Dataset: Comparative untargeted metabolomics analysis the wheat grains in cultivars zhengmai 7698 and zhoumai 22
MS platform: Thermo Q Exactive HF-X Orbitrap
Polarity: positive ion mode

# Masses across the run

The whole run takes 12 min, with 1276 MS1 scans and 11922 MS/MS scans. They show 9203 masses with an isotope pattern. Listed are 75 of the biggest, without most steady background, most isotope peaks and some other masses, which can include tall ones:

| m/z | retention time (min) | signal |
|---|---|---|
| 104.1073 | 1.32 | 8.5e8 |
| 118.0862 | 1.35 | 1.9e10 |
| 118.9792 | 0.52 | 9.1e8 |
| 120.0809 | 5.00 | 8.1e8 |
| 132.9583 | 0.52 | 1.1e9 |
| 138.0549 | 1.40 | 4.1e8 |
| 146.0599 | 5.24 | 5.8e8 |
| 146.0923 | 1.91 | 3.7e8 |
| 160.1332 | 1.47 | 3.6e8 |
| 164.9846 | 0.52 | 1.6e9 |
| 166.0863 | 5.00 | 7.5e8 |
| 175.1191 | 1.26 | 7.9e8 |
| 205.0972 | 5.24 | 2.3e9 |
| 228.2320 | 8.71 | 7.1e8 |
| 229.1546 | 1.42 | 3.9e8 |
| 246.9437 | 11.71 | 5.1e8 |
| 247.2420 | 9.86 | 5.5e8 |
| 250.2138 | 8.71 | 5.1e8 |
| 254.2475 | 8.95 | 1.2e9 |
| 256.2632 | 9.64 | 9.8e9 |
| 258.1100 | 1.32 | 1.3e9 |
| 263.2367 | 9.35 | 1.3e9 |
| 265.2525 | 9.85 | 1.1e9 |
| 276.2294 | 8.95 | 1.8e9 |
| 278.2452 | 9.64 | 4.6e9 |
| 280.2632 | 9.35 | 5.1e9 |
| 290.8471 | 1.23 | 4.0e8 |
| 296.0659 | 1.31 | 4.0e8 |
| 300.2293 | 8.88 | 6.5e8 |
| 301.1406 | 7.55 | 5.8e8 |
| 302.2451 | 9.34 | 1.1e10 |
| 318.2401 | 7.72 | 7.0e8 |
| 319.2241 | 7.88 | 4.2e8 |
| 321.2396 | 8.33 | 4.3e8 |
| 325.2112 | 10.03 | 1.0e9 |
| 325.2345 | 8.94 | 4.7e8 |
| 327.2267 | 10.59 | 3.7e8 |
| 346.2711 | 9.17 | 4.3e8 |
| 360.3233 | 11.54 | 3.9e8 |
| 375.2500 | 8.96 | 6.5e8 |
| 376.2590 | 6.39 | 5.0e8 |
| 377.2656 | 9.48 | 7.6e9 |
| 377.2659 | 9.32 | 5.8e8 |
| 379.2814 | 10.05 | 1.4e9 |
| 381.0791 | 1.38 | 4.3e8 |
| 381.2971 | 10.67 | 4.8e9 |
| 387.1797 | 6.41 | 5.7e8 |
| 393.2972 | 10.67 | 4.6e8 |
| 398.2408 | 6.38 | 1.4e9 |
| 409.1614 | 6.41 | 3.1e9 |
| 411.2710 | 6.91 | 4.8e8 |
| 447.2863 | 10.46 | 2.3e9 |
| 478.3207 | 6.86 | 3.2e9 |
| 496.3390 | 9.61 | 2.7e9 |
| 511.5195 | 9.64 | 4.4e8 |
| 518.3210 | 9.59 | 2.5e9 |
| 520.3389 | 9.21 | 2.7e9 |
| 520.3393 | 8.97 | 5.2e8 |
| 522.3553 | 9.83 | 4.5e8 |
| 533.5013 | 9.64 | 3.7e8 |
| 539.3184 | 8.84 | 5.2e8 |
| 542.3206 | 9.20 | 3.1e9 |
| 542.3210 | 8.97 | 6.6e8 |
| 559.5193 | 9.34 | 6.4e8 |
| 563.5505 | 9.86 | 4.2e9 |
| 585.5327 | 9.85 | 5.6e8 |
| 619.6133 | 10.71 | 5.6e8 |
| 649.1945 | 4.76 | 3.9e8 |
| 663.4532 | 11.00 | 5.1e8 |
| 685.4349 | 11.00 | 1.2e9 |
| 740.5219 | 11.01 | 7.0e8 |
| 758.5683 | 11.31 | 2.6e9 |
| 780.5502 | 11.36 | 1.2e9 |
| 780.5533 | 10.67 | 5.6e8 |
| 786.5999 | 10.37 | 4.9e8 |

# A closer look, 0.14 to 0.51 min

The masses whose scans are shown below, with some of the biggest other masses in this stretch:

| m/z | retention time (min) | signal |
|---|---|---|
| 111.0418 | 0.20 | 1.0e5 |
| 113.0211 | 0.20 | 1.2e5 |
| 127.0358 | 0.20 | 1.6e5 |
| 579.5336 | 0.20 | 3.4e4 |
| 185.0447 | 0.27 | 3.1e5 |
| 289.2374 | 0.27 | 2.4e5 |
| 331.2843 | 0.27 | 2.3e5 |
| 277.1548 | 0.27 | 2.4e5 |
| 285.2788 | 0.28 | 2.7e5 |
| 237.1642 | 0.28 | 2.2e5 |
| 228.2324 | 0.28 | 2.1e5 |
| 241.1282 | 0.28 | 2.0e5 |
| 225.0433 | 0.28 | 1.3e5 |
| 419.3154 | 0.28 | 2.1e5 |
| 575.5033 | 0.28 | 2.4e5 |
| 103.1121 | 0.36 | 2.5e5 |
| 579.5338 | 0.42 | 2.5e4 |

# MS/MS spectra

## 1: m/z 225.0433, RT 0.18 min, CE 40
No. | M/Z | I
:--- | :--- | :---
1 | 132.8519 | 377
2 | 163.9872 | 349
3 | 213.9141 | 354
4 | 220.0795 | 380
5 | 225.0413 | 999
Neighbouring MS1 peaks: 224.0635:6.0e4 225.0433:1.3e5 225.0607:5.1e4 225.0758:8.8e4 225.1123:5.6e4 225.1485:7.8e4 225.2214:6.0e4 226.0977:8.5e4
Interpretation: Reads as inorganic or metal-containing ion. The spectrum may be mixed.

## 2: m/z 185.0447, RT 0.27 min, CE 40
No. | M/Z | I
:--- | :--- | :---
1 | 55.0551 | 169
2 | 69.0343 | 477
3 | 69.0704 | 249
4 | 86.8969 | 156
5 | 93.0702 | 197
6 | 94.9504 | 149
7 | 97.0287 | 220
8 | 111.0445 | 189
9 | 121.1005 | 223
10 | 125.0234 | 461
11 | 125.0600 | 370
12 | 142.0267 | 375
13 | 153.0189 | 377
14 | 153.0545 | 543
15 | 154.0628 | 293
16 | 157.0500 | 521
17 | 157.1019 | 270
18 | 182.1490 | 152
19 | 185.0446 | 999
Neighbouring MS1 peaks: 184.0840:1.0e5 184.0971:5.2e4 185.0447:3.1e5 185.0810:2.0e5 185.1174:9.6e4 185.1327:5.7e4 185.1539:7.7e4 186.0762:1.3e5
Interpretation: Likely formula C8H8O5 ([M+H]+, ion C8H9O5+). The spectrum may be mixed.
Peak assignments:
55.0551: C4H7+
69.0343: C4H5O+
69.0704: C5H9+
97.0287: C5H5O2+
111.0445: C6H7O2+
125.0234: C6H5O3+
142.0267: C6H6O4+•
153.0189: C7H5O4+
157.0500: C7H9O4+
185.0446: precursor
Candidates for C8H8O5 [M+H]+, with the chance of each:
2-hydroxy-3,5-dimethoxycyclohexa-2,5-diene-1,4-dione, COC1=CC(=O)C(O)=C(OC)C1=O 0.36
COC1=C(C)C(=O)C(O)=C(O)C1=O 0.06
Spinulosin, COC1=C(O)C(=O)C(C)=C(O)C1=O 0.04
something else 0.54

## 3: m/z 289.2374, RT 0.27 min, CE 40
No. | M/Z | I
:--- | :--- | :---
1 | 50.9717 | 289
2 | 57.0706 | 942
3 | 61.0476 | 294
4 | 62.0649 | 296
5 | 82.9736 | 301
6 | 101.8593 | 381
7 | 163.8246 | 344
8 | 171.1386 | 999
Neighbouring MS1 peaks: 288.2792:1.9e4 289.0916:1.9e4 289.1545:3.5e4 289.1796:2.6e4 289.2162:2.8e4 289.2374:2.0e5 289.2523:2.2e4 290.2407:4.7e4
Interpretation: Best ion formula, uncertain: C16H33O4+.
Peak assignments:
57.0706: C4H9+
171.1386: C10H19O2+
Candidates for C16H32O4 [M+H]+, with the chance of each:
2-(2-butoxyethoxy)ethyl octanoate, CCCCCCCC(=O)OCCOCCOCCCC 0.20
2-(2-butoxyethoxy)ethyl 2-ethyl-4-methylpentanoate, CCCCOCCOCCOC(=O)C(CC)CC(C)C 0.04
something else 0.76

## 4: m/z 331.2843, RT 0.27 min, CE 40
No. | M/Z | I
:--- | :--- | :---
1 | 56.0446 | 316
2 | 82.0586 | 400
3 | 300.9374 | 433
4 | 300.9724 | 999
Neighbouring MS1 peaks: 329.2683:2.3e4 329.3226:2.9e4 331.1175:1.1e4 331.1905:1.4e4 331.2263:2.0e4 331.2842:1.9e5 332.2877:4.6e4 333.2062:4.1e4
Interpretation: Best ion formula, uncertain: C19H39O4+. Another ion of the same compound would help confirm this. Some main peaks are unassigned, so the spectrum may be mixed.

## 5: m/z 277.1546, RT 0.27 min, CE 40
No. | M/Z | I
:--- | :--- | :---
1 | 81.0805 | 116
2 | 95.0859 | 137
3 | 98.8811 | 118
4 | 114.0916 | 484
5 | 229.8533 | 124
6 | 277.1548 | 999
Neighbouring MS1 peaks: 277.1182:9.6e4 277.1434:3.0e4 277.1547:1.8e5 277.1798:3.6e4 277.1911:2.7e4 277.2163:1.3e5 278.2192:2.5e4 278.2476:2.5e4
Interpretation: Best ion formula, uncertain: C15H21N2O3+. The spectrum may be mixed.
Peak assignments:
95.0859: C7H11+
114.0916: C6H12NO+
277.1548: precursor

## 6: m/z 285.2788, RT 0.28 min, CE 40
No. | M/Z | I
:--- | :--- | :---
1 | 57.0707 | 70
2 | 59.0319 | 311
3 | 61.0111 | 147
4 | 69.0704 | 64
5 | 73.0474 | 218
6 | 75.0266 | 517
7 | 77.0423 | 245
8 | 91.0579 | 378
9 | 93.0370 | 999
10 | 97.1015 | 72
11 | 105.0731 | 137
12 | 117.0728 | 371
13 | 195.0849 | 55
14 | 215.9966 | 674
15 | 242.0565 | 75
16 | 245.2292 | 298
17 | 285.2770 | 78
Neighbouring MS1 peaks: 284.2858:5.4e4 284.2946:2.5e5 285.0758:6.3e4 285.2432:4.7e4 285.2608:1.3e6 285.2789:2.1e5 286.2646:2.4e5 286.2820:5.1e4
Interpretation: Small ions: 97.1015 C7H13+, 69.0704 C5H9+, 57.0707 C4H9+. The spectrum may be mixed.

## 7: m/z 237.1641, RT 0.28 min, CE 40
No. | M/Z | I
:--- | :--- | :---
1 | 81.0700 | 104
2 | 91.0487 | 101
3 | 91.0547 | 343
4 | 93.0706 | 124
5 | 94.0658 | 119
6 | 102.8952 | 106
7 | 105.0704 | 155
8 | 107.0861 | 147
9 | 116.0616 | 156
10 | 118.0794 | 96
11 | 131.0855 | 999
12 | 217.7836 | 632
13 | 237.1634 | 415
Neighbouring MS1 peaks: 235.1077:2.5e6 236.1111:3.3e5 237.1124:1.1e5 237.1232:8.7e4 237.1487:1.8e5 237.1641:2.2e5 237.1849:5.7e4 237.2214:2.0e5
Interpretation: Best ion formula, uncertain: C18H21+. The spectrum may be mixed.
Peak assignments:
81.0700: C6H9+
91.0547: C7H7+
93.0706: C7H9+
105.0704: C8H9+
107.0861: C8H11+
116.0616: C9H8+•
131.0855: C10H11+
237.1634: precursor

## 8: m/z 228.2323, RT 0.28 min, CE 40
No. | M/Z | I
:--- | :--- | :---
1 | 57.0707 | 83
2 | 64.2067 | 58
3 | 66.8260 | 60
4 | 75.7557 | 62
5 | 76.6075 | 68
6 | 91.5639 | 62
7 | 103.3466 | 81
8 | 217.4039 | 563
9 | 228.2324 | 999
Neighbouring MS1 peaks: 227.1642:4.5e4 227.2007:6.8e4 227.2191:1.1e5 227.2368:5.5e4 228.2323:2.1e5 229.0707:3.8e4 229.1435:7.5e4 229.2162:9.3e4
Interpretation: Best ion formula, uncertain: C14H30NO+. This scan alone may not settle the call.

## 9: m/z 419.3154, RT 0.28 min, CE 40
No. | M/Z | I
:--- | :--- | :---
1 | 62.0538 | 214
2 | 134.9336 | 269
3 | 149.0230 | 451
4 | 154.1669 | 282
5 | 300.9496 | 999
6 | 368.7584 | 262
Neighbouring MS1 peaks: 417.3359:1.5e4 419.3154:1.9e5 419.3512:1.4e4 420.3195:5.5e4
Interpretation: Best ion formula, uncertain: C26H43O4+. Some main peaks are unassigned, so the spectrum may be mixed.

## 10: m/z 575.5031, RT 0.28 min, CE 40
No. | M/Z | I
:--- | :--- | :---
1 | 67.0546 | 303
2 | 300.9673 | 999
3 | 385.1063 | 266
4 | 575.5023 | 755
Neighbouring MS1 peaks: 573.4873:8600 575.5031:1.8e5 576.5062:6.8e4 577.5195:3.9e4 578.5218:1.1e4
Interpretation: Best ion formula, uncertain: C37H67O4+. This scan alone may not settle the call. Some main peaks are unassigned, so the spectrum may be mixed.

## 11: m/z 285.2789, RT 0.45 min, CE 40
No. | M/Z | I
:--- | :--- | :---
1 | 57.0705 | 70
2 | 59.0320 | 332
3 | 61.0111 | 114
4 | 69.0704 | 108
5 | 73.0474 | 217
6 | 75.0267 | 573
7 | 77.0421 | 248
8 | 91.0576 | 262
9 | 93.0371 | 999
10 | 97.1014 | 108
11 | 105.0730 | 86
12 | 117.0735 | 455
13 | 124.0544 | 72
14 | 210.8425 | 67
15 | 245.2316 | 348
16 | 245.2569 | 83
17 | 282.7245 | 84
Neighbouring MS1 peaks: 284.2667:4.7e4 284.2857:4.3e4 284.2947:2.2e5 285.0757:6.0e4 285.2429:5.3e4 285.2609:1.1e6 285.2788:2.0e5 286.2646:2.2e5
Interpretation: Small ions: 97.1014 C7H13+, 69.0704 C5H9+, 57.0705 C4H9+. The spectrum may be mixed.

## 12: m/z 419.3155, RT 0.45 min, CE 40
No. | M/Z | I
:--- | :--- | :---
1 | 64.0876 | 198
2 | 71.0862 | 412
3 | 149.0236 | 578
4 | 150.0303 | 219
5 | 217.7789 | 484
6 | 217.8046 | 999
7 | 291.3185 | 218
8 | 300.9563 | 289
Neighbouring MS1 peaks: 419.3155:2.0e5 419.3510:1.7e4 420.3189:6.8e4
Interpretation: Composition C26H43O4+; not identified further. This scan alone may not settle the call. Some main peaks are unassigned, so the spectrum may be mixed.

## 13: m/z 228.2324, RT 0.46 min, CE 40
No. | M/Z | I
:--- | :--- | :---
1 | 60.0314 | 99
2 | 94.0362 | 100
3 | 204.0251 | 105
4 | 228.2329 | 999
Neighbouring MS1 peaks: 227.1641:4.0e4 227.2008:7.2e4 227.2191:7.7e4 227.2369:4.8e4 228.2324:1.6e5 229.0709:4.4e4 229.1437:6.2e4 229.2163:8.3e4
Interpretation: Best ion formula, uncertain: C14H30NO+. This scan alone may not settle the call.

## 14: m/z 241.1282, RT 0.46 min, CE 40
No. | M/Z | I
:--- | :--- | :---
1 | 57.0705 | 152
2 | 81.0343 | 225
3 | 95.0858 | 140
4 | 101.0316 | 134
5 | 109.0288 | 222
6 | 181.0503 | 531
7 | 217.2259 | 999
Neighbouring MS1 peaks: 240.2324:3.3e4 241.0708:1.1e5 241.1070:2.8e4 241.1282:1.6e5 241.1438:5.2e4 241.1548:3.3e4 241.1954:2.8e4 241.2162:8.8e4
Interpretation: Small ions: 81.0343 C5H5O+, 57.0705 C4H9+. The spectrum may be mixed.

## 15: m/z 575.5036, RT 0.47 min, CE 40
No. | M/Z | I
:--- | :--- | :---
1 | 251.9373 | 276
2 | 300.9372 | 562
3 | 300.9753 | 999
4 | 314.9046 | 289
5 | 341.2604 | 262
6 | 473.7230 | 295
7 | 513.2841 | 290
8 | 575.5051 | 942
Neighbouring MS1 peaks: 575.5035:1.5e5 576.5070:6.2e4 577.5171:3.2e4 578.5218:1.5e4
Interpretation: Reads as inorganic or metal-containing ion.

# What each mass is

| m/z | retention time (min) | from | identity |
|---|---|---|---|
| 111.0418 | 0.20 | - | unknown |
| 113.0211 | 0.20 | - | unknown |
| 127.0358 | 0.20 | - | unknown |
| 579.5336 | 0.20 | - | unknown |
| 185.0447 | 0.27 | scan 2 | probably C8H8O5 [M+H]+ (the spectrum may be mixed) |
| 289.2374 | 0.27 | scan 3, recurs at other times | tentatively C16H33O4+ (perhaps background, or a peak's tail) |
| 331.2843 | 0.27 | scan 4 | tentatively C19H39O4+ (the spectrum may be mixed) |
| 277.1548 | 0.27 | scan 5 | tentatively C15H21N2O3+ (the spectrum may be mixed) |
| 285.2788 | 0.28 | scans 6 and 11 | unknown |
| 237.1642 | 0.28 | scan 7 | tentatively C18H21+ (the spectrum may be mixed) |
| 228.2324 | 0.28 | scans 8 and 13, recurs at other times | tentatively C14H30NO+ (perhaps background, or a peak's tail) |
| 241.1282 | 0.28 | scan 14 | unknown |
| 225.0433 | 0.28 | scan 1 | probably an inorganic or metal-containing ion |
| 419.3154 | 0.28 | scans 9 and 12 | tentatively C26H43O4+ (the spectrum may be mixed) |
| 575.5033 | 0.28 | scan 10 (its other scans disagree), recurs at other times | tentatively C37H67O4+ (the spectrum may be mixed) (perhaps background, or a peak's tail) |
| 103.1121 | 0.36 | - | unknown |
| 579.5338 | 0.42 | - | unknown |